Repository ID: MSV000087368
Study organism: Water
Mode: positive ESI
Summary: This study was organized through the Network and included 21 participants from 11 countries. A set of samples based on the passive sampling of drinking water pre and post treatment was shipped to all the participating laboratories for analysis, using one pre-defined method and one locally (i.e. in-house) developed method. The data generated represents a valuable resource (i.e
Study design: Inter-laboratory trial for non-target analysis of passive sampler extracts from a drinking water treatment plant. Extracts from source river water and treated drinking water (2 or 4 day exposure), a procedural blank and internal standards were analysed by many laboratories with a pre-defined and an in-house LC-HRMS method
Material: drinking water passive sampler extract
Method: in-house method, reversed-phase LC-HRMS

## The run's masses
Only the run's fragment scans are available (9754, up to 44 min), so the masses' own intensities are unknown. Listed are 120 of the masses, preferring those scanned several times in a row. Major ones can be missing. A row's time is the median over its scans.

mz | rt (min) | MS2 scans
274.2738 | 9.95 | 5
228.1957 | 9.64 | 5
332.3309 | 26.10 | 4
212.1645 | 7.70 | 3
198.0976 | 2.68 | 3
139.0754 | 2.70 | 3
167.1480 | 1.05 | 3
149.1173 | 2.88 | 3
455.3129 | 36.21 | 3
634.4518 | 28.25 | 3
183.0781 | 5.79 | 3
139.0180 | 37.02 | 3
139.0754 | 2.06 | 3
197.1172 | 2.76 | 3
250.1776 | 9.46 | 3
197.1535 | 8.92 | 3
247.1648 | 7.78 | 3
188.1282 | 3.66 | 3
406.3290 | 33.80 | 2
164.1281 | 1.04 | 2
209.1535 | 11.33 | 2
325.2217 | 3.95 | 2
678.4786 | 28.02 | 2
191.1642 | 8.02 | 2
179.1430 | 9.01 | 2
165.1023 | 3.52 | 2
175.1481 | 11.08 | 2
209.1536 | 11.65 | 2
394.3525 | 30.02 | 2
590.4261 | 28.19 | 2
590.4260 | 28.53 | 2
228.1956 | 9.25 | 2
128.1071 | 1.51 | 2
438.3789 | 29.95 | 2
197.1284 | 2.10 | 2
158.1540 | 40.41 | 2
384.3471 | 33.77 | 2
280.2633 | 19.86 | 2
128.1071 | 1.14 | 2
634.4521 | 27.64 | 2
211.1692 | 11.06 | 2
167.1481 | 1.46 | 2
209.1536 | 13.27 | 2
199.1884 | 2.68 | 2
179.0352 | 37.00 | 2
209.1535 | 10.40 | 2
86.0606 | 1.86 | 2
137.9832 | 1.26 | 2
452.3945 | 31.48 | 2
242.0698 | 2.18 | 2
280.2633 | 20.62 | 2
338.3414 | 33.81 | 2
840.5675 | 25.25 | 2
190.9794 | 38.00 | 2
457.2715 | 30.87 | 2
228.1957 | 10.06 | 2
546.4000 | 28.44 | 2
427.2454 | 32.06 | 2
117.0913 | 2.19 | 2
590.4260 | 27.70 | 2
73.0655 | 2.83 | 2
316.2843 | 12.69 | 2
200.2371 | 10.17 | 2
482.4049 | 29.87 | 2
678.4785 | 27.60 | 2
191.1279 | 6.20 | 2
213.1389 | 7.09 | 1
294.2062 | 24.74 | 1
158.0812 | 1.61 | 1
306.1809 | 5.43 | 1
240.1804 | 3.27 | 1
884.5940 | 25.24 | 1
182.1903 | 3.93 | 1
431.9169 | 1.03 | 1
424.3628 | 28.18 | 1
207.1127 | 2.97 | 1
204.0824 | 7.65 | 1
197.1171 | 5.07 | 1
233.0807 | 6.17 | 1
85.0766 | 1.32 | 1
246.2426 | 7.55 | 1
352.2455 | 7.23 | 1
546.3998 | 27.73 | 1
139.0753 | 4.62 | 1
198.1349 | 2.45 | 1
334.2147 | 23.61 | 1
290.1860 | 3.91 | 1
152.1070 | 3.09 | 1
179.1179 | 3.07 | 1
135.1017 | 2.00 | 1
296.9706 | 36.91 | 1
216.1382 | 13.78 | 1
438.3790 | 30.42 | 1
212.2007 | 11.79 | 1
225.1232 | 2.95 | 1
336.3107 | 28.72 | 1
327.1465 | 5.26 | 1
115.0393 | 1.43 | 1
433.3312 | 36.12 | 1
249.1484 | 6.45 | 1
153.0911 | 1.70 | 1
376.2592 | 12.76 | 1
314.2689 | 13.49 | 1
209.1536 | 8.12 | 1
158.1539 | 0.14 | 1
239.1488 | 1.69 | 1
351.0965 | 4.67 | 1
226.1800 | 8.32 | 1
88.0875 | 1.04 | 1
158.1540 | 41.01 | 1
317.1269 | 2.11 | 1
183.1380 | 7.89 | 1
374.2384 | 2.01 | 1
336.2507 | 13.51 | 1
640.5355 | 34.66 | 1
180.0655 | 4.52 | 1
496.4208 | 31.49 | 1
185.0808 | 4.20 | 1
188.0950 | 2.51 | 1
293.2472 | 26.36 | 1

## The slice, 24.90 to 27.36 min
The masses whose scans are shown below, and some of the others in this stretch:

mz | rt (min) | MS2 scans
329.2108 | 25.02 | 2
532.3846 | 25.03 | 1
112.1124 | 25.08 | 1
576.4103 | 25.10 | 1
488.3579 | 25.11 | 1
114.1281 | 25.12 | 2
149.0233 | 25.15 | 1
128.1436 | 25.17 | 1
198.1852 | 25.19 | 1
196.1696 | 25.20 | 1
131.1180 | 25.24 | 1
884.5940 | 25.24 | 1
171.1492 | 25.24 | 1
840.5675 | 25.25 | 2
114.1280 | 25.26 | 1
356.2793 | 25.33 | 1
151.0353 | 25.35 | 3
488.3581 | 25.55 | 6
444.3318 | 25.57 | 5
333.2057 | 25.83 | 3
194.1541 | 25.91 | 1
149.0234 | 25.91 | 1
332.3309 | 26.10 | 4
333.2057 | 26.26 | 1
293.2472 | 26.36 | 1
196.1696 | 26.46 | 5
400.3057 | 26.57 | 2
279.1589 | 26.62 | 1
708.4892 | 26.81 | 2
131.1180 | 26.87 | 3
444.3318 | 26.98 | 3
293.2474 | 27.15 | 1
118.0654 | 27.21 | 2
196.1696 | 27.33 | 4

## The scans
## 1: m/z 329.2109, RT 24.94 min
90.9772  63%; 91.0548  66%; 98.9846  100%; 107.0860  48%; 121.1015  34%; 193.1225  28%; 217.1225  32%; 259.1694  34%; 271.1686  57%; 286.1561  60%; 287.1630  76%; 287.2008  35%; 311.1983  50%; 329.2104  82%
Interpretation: C21H29O3+; most likely C21H28O3 as [M+H]+. No structure assigned. Class: Benzopyrans.
Assigned peaks: 91.0548 = C7H7+; 107.0860 = C8H11+; 121.1015 = C9H13+; 193.1225 = C12H17O2+; 217.1225 = C14H17O2+; 259.1694 = C17H23O2+; 271.1686 = C18H23O2+; 286.1561 = C18H22O3+•; 287.2008 = C19H27O2+; 329.2104 = C21H29O3+ precursor
Possible structures for C21H28O3 [M+H]+ (probability): CCCCCc1cc(O)c2c(c1)OC(C)(C)C1=C2C(=O)C(C)CC1 8%; CCCCCc1cc(O)c2c(c1)OC(C)(C)C1=C2CC(C)CC1=O 8%; something else 84%

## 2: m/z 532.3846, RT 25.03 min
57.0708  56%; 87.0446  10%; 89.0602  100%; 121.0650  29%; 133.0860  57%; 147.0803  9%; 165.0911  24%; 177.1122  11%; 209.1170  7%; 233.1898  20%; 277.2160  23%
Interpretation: [M+NH4]+ of C28H50O8, probably CC(C)(C)CC(C)(C)c1ccc(OCCOCCOCCOCCOCCOCCOCCO)cc1. Class: Benzene and substituted derivatives.
Assigned peaks: 57.0708 = C4H9+; 87.0446 = C4H7O2+; 121.0650 = C8H9O+; 147.0803 = C10H11O+; 165.0911 = C10H13O2+; 209.1170 = C12H17O3+; 233.1898 = C16H25O+; 277.2160 = C18H29O2+
Possible structures for C28H50O8 [M+NH4]+ (probability): CC(C)(C)CC(C)(C)c1ccc(OCCOCCOCCOCCOCCOCCOCCO)cc1 78%; something else 22%

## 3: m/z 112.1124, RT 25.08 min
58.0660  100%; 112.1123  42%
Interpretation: Ion formula probably C7H14N+. This spectrum alone may not be enough to confirm it.
Assigned peaks: 58.0660 = C3H8N+; 112.1123 = C7H14N+ precursor
Possible structures for C7H14N [M]+ (probability): 1,1-dimethyl-3,6-dihydro-2H-pyridin-1-ium, C[N+]1(C)CC=CCC1 26%; something else 74%

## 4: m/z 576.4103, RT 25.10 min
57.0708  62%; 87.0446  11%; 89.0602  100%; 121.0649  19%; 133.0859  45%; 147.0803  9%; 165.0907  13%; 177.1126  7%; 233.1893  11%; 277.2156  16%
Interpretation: Tentatively Anapoe-X-114, CC(C)(C)CC(C)(C)c1ccc(OCCOCCOCCOCCOCCOCCOCCOCCO)cc1 (C30H54O9, [M+NH4]+).
Assigned peaks: 57.0708 = C4H9+; 87.0446 = C4H7O2+; 89.0602 = C4H9O2+; 121.0649 = C8H9O+; 133.0859 = C6H13O3+; 147.0803 = C10H11O+; 165.0907 = C10H13O2+; 177.1126 = C8H17O4+; 233.1893 = C16H25O+; 277.2156 = C18H29O2+
Possible structures for C30H54O9 [M+NH4]+ (probability): Anapoe-X-114, CC(C)(C)CC(C)(C)c1ccc(OCCOCCOCCOCCOCCOCCOCCOCCO)cc1 52%; CCCCCCCCc1ccc(OCCOCCOCCOCCOCCOCCOCCOCCO)cc1 11%; something else 37%

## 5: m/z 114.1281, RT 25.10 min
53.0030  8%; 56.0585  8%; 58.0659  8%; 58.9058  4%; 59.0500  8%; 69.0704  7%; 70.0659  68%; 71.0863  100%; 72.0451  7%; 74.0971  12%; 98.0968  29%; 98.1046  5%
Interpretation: Ion formula probably C7H16N+.
Assigned peaks: 58.0659 = C3H8N+; 69.0704 = C5H9+; 70.0659 = C4H8N+; 71.0863 = C5H11+; 74.0971 = C4H12N+; 98.0968 = C6H12N+

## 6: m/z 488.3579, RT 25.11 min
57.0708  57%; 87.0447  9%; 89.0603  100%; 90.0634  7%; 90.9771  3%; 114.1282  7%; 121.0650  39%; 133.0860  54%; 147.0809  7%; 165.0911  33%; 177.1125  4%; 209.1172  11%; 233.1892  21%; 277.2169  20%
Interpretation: [M+NH4]+ of C26H46O7, probably CC(C)(C)CC(C)(C)c1ccc(OCCOCCOCCOCCOCCOCCO)cc1. Class: Benzene and substituted derivatives.
Assigned peaks: 57.0708 = C4H9+; 87.0447 = C4H7O2+; 121.0650 = C8H9O+; 147.0809 = C10H11O+; 165.0911 = C10H13O2+; 209.1172 = C12H17O3+; 233.1892 = C16H25O+
Possible structures for C26H46O7 [M+NH4]+ (probability): CC(C)(C)CC(C)(C)c1ccc(OCCOCCOCCOCCOCCOCCO)cc1 77%; something else 23%

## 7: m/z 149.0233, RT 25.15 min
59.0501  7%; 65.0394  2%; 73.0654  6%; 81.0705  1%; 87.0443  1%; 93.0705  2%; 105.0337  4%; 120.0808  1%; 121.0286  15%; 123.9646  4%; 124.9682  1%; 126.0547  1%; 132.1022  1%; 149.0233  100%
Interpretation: Ion formula C8H5O3+; adduct and structure open.

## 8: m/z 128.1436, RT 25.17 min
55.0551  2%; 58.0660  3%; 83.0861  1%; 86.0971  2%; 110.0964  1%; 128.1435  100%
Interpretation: Ion formula probably C8H18N+. This spectrum alone may not be enough to confirm it.
Assigned peaks: 55.0551 = C4H7+; 58.0660 = C3H8N+; 83.0861 = C6H11+; 86.0971 = C5H12N+; 128.1435 = C8H18N+ precursor
Possible structures for C8H17N [M+H]+ (probability): N-ethylhex-2-en-1-amine, CCCC=CCNCC 13%; N-Ethyl-hexahydro-1H-azepine, CCN1CCCCCC1 3%; something else 84%

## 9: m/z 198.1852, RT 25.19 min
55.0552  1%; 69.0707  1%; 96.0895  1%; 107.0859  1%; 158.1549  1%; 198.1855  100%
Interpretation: C12H24NO+; most likely C12H23NO as [M+H]+. No structure assigned. This scan alone may not settle the call.
Assigned peaks: 55.0552 = C4H7+; 69.0707 = C5H9+; 107.0859 = C8H11+; 158.1549 = C9H20NO+; 198.1855 = C12H24NO+ precursor
Possible structures (probability): Azacyclotridecan-2-one, O=C1CCCCCCCCCCCN1 as [M+H]+ 31%; 12-Aminododecanoic acid, NCCCCCCCCCCCC(=O)O as [M+H-H2O]+ 4%; something else 65%

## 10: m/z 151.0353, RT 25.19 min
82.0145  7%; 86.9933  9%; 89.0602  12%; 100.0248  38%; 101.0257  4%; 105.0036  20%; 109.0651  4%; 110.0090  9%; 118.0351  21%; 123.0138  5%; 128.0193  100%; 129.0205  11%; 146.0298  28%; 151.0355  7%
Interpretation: Likely magnesium adduct ion: MgC5H7N2O2+.

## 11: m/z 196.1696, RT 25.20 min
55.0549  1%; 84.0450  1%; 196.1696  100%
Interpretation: C12H22NO+; most likely C12H21NO as [M+H]+. No structure assigned.
Assigned peaks: 55.0549 = C4H7+; 84.0450 = C4H6NO+; 196.1696 = C12H22NO+ precursor

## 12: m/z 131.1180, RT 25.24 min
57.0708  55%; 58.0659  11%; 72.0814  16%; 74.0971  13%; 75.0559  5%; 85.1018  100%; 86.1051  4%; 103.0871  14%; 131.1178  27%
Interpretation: C6H15N2O+; most likely C6H14N2O as [M+H]+. No structure assigned.
Assigned peaks: 57.0708 = C4H9+; 58.0659 = C3H8N+; 72.0814 = C4H10N+; 74.0971 = C4H12N+; 75.0559 = C2H7N2O+; 103.0871 = C4H11N2O+; 131.1178 = C6H15N2O+ precursor
Possible structures for C6H14N2O [M+H]+ (probability): N-butyl-N-ethylnitrous amide, CCCCN(CC)N=O 31%; something else 69%

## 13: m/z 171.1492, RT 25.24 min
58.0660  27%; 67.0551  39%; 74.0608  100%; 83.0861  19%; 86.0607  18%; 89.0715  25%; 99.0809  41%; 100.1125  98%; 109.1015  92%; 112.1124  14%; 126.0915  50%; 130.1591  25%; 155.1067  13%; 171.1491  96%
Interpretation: C9H19N2O+; most likely C9H18N2O as [M+H]+. No structure assigned.
Assigned peaks: 58.0660 = C3H8N+; 67.0551 = C5H7+; 74.0608 = C3H8NO+; 83.0861 = C6H11+; 86.0607 = C4H8NO+; 89.0715 = C3H9N2O+; 99.0809 = C6H11O+; 100.1125 = C6H14N+; 109.1015 = C8H13+; 112.1124 = C7H14N+; 126.0915 = C7H12NO+; 171.1491 = C9H19N2O+ precursor

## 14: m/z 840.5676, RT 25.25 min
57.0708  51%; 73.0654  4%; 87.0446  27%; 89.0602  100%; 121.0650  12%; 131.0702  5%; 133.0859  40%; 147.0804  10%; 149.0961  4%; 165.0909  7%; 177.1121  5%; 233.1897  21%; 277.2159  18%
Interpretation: C42H82NO15+; most likely C42H78O15 as [M+NH4]+. No structure assigned.
Assigned peaks: 57.0708 = C4H9+; 87.0446 = C4H7O2+; 89.0602 = C4H9O2+; 121.0650 = C8H9O+; 131.0702 = C6H11O3+; 133.0859 = C6H13O3+; 147.0804 = C10H11O+; 149.0961 = C10H13O+; 165.0909 = C10H13O2+; 177.1121 = C8H17O4+; 233.1897 = C16H25O+; 277.2159 = C18H29O2+

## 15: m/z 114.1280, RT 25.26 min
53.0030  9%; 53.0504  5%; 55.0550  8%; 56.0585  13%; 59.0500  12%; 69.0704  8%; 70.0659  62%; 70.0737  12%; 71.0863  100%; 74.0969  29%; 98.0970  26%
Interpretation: Ion formula probably C7H16N+.
Assigned peaks: 55.0550 = C4H7+; 69.0704 = C5H9+; 70.0659 = C4H8N+; 71.0863 = C5H11+; 74.0969 = C4H12N+; 98.0970 = C6H12N+

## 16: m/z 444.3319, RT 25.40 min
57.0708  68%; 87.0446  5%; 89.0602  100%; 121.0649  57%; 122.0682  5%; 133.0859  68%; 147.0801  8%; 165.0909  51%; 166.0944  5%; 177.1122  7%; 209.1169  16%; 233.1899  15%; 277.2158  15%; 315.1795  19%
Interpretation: [M+NH4]+ of C24H42O6, probably CC(C)(C)CC(C)(C)c1ccc(OCCOCCOCCOCCOCCO)cc1. Class: Benzene and substituted derivatives.
Assigned peaks: 57.0708 = C4H9+; 87.0446 = C4H7O2+; 121.0649 = C8H9O+; 147.0801 = C10H11O+; 165.0909 = C10H13O2+; 209.1169 = C12H17O3+; 233.1899 = C16H25O+; 315.1795 = C16H27O6+
Possible structures for C24H42O6 [M+NH4]+ (probability): CC(C)(C)CC(C)(C)c1ccc(OCCOCCOCCOCCOCCO)cc1 75%; something else 25%

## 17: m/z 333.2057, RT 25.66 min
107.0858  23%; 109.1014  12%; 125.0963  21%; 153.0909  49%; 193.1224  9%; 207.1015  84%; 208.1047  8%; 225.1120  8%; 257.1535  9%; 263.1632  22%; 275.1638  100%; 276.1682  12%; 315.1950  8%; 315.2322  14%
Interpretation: Tentatively Cannabichromanon, CCCCCc1cc(O)c2c(c1)OC(C)(C)C(CCC(C)=O)C2=O or a related isomer (C20H28O4, [M+H]+). Class: Benzopyrans.
Assigned peaks: 107.0858 = C8H11+; 109.1014 = C8H13+; 125.0963 = C8H13O+; 153.0909 = C9H13O2+; 193.1224 = C12H17O2+; 207.1015 = C12H15O3+; 225.1120 = C12H17O4+; 257.1535 = C17H21O2+; 275.1638 = C17H23O3+; 315.1950 = C20H27O3+
Possible structures for C20H28O4 [M+H]+ (probability): Cannabichromanon, CCCCCc1cc(O)c2c(c1)OC(C)(C)C(CCC(C)=O)C2=O 33%; something else 67%

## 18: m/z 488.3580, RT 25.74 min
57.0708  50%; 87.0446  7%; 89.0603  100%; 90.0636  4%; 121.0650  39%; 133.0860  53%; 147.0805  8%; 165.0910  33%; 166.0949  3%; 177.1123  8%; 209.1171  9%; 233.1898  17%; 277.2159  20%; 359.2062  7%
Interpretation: [M+NH4]+ of C26H46O7, probably CC(C)(C)CC(C)(C)c1ccc(OCCOCCOCCOCCOCCOCCO)cc1.
Assigned peaks: 57.0708 = C4H9+; 87.0446 = C4H7O2+; 121.0650 = C8H9O+; 147.0805 = C10H11O+; 165.0910 = C10H13O2+; 209.1171 = C12H17O3+; 233.1898 = C16H25O+; 359.2062 = C18H31O7+
Possible structures for C26H46O7 [M+NH4]+ (probability): CC(C)(C)CC(C)(C)c1ccc(OCCOCCOCCOCCOCCOCCO)cc1 77%; something else 23%

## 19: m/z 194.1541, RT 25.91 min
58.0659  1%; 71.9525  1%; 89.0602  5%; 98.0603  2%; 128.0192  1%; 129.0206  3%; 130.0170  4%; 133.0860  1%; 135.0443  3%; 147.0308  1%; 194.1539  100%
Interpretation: Ion formula probably C12H20NO+. This spectrum alone may not be enough to confirm it.

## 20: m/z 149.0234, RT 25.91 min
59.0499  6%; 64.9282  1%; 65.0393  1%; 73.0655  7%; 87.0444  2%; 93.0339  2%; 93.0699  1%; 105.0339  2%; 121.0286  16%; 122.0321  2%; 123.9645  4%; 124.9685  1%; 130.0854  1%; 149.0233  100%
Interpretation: Ion formula C8H5O3+; adduct and structure open. May be an in-source fragment.

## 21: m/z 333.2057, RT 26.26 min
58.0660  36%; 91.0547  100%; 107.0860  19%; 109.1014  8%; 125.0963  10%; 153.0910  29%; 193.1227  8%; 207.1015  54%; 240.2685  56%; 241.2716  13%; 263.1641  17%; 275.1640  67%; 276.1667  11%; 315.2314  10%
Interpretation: Tentatively Cannabichromanon, CCCCCc1cc(O)c2c(c1)OC(C)(C)C(CCC(C)=O)C2=O or a related isomer (C20H28O4, [M+H]+). Class: Benzopyrans.
Assigned peaks: 91.0547 = C7H7+; 107.0860 = C8H11+; 109.1014 = C8H13+; 125.0963 = C8H13O+; 153.0910 = C9H13O2+; 193.1227 = C12H17O2+; 207.1015 = C12H15O3+; 263.1641 = C16H23O3+; 275.1640 = C17H23O3+
Possible structures for C20H28O4 [M+H]+ (probability): Cannabichromanon, CCCCCc1cc(O)c2c(c1)OC(C)(C)C(CCC(C)=O)C2=O 26%; something else 74%

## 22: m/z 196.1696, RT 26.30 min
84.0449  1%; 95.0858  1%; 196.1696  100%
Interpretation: Ion formula C12H22NO+; adduct and structure open.
Assigned peaks: 84.0449 = C4H6NO+; 95.0858 = C7H11+; 196.1696 = C12H22NO+ precursor

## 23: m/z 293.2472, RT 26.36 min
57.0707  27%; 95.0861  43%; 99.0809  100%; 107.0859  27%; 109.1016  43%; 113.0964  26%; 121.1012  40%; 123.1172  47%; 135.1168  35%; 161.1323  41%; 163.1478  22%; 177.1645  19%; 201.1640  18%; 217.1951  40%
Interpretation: C19H33O2+; most likely C19H32O2 as [M+H]+. No structure assigned.
Assigned peaks: 57.0707 = C4H9+; 95.0861 = C7H11+; 99.0809 = C6H11O+; 107.0859 = C8H11+; 109.1016 = C8H13+; 113.0964 = C7H13O+; 121.1012 = C9H13+; 123.1172 = C9H15+; 135.1168 = C10H15+; 161.1323 = C12H17+; 163.1478 = C12H19+; 177.1645 = C13H21+; 217.1951 = C16H25+

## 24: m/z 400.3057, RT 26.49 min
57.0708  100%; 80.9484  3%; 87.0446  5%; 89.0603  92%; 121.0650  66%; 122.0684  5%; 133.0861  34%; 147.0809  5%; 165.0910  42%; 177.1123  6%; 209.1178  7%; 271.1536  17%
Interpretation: [M+NH4]+ of C22H38O5, probably Triton X-45(n=4), CC(C)(C)CC(C)(C)c1ccc(OCCOCCOCCOCCO)cc1. Class: Benzene and substituted derivatives.
Assigned peaks: 57.0708 = C4H9+; 87.0446 = C4H7O2+; 121.0650 = C8H9O+; 147.0809 = C10H11O+; 165.0910 = C10H13O2+; 209.1178 = C12H17O3+; 271.1536 = C14H23O5+
Possible structures for C22H38O5 [M+NH4]+ (probability): Triton X-45(n=4), CC(C)(C)CC(C)(C)c1ccc(OCCOCCOCCOCCO)cc1 72%; something else 28%

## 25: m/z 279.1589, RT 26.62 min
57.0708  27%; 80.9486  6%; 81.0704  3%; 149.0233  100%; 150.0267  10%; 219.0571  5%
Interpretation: Ion formula C16H23O4+; adduct and structure open. Class: Benzene and substituted derivatives. May be an in-source fragment.
Assigned peaks: 57.0708 = C4H9+; 149.0233 = C8H5O3+

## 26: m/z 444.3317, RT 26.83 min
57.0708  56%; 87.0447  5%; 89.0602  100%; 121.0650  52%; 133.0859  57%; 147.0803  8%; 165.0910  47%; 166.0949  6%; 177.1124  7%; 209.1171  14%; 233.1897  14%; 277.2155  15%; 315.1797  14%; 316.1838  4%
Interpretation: [M+NH4]+ of C24H42O6, probably CC(C)(C)CC(C)(C)c1ccc(OCCOCCOCCOCCOCCO)cc1. Class: Benzene and substituted derivatives.
Assigned peaks: 57.0708 = C4H9+; 87.0447 = C4H7O2+; 121.0650 = C8H9O+; 147.0803 = C10H11O+; 165.0910 = C10H13O2+; 209.1171 = C12H17O3+; 233.1897 = C16H25O+; 315.1797 = C16H27O6+
Possible structures for C24H42O6 [M+NH4]+ (probability): CC(C)(C)CC(C)(C)c1ccc(OCCOCCOCCOCCOCCO)cc1 75%; something else 25%

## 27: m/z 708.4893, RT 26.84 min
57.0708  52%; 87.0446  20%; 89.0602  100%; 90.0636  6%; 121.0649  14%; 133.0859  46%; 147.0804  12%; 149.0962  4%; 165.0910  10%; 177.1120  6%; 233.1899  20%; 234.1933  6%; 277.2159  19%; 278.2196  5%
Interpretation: [M+NH4]+ of C36H66O12, probably Octoxynol-11, CC(C)(C)CC(C)(C)c1ccc(OCCOCCOCCOCCOCCOCCOCCOCCOCCOCCOCCO)cc1. Class: Benzene and substituted derivatives.
Assigned peaks: 57.0708 = C4H9+; 87.0446 = C4H7O2+; 89.0602 = C4H9O2+; 121.0649 = C8H9O+; 133.0859 = C6H13O3+; 147.0804 = C10H11O+; 149.0962 = C10H13O+; 165.0910 = C10H13O2+; 177.1120 = C8H17O4+; 233.1899 = C16H25O+; 277.2159 = C18H29O2+
Possible structures for C36H66O12 [M+NH4]+ (probability): Octoxynol-11, CC(C)(C)CC(C)(C)c1ccc(OCCOCCOCCOCCOCCOCCOCCOCCOCCOCCOCCO)cc1 76%; CCCCCCCCc1ccc(OCCOCCOCCOCCOCCOCCOCCOCCOCCOCCOCCO)cc1 3%; something else 21%

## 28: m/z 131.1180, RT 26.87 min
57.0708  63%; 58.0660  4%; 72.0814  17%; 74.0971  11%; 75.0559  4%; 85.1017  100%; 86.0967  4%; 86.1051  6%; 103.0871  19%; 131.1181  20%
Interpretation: C6H15N2O+; most likely C6H14N2O as [M+H]+. No structure assigned.
Assigned peaks: 57.0708 = C4H9+; 58.0660 = C3H8N+; 72.0814 = C4H10N+; 74.0971 = C4H12N+; 75.0559 = C2H7N2O+; 103.0871 = C4H11N2O+; 131.1181 = C6H15N2O+ precursor
Possible structures for C6H14N2O [M+H]+ (probability): N-butyl-N-ethylnitrous amide, CCCCN(CC)N=O 31%; something else 69%

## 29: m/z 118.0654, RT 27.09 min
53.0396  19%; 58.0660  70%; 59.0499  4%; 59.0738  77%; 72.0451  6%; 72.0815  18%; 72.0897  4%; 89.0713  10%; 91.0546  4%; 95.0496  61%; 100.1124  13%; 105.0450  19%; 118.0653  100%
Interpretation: Ion formula probably C8H8N+. This spectrum alone may not be enough to confirm it.

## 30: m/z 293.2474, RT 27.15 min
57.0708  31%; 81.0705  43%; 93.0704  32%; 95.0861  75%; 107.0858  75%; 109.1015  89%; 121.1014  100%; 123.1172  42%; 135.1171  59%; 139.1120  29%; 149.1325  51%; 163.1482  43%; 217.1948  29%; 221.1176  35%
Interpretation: C19H33O2+; most likely C19H32O2 as [M+H]+. No structure assigned.
Assigned peaks: 57.0708 = C4H9+; 81.0705 = C6H9+; 93.0704 = C7H9+; 95.0861 = C7H11+; 107.0858 = C8H11+; 109.1015 = C8H13+; 121.1014 = C9H13+; 123.1172 = C9H15+; 135.1171 = C10H15+; 139.1120 = C9H15O+; 149.1325 = C11H17+; 163.1482 = C12H19+; 217.1948 = C16H25+
Possible structures for C19H32O2 [M+H]+ (probability): Androstane-3,17-diol, CC12CCC3C(CCC4CC(O)CCC43C)C1CCC2O 13%; CC(=O)C1CCC2C1(C)CCC1C(C)(C)C(O)CCC12C 6%; something else 81%

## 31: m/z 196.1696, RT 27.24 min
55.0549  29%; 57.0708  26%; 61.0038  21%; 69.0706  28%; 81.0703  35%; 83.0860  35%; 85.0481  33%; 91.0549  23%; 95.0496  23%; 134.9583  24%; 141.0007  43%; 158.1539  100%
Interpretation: Ion formula probably C12H22NO+.
Assigned peaks: 55.0549 = C4H7+; 57.0708 = C4H9+; 69.0706 = C5H9+; 81.0703 = C6H9+; 83.0860 = C6H11+; 91.0549 = C7H7+; 95.0496 = C6H7O+; 158.1539 = C9H20NO+
Possible structures for C12H21NO [M+H]+ (probability): 5-cyclohexyl-5-ethylpyrrolidin-2-one, CCC1(C2CCCCC2)CCC(=O)N1 4%; 3-(furan-2-yl)-6-methylheptan-1-amine, CC(C)CCC(CCN)c1ccco1 4%; Cornifronin A, CCCCC(C)C=C(C)C=CC(N)=O 4%; something else 88%

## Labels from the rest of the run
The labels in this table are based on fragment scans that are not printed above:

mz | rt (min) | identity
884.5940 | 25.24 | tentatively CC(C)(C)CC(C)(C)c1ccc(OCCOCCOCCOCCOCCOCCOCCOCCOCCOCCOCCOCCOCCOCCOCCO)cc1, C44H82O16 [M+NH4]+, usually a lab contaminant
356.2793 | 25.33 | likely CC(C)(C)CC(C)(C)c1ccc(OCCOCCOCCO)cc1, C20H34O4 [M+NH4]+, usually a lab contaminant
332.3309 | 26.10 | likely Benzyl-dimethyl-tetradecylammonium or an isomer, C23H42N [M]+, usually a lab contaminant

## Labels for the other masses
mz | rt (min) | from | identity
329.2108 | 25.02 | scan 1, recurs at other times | probably C21H28O3 [M+H]+ (perhaps background, or a peak's tail)
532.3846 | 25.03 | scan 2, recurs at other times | likely CC(C)(C)CC(C)(C)c1ccc(OCCOCCOCCOCCOCCOCCOCCO)cc1, C28H50O8 [M+NH4]+, usually a lab contaminant (perhaps background, or a peak's tail)
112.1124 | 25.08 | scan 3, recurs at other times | tentatively C7H14N+ (perhaps background, or a peak's tail)
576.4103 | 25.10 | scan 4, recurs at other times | tentatively Anapoe-X-114, C30H54O9 [M+NH4]+, usually a lab contaminant (perhaps background, or a peak's tail)
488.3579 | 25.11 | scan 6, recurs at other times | likely CC(C)(C)CC(C)(C)c1ccc(OCCOCCOCCOCCOCCOCCO)cc1, C26H46O7 [M+NH4]+, usually a lab contaminant (perhaps background, or a peak's tail)
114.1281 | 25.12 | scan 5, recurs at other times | tentatively C7H16N+ (perhaps background, or a peak's tail)
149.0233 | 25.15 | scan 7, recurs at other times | probably C8H5O3+ (perhaps background, or a peak's tail)
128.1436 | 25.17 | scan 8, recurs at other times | tentatively C8H18N+ (perhaps background, or a peak's tail)
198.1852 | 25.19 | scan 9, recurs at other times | probably C12H23NO [M+H]+ (perhaps background, or a peak's tail)
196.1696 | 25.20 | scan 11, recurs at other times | probably C12H21NO [M+H]+ (perhaps background, or a peak's tail)
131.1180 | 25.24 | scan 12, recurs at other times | probably C6H14N2O [M+H]+ (perhaps background, or a peak's tail)
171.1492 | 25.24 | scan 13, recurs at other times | probably C9H18N2O [M+H]+ (perhaps background, or a peak's tail)
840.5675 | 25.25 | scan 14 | probably C42H78O15 [M+NH4]+
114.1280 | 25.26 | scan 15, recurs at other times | tentatively C7H16N+ (perhaps background, or a peak's tail)
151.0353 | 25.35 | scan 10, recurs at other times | probably a magnesium adduct ion (perhaps background, or a peak's tail)
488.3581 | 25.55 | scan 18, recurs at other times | likely CC(C)(C)CC(C)(C)c1ccc(OCCOCCOCCOCCOCCOCCO)cc1, C26H46O7 [M+NH4]+, usually a lab contaminant (perhaps background, or a peak's tail)
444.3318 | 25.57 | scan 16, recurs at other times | likely CC(C)(C)CC(C)(C)c1ccc(OCCOCCOCCOCCOCCO)cc1, C24H42O6 [M+NH4]+, usually a lab contaminant (perhaps background, or a peak's tail)
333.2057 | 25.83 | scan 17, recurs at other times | tentatively Cannabichromanon or an isomer, C20H28O4 [M+H]+ (perhaps background, or a peak's tail)
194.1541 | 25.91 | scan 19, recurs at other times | tentatively C12H20NO+ (perhaps background, or a peak's tail)
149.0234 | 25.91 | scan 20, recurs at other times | probably C8H5O3+ (perhaps background, or a peak's tail)
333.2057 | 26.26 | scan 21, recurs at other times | tentatively Cannabichromanon or an isomer, C20H28O4 [M+H]+ (perhaps background, or a peak's tail)
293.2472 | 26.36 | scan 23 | probably C19H32O2 [M+H]+
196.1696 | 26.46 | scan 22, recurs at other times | C12H22NO+ (perhaps background, or a peak's tail)
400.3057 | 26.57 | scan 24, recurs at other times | likely Triton X-45(n=4), C22H38O5 [M+NH4]+, usually a lab contaminant (perhaps background, or a peak's tail)
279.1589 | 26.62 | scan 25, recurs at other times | C16H23O4+ (perhaps background, or a peak's tail)
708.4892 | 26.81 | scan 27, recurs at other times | likely Octoxynol-11, C36H66O12 [M+NH4]+, usually a lab contaminant (perhaps background, or a peak's tail)
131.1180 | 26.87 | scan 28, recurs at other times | probably C6H14N2O [M+H]+ (perhaps background, or a peak's tail)
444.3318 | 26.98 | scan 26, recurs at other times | likely CC(C)(C)CC(C)(C)c1ccc(OCCOCCOCCOCCOCCO)cc1, C24H42O6 [M+NH4]+, usually a lab contaminant (perhaps background, or a peak's tail)
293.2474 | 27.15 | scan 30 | probably C19H32O2 [M+H]+
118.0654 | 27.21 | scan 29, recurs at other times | tentatively C8H8N+ (perhaps background, or a peak's tail)
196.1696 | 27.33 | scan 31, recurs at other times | tentatively C12H22NO+ (perhaps background, or a peak's tail)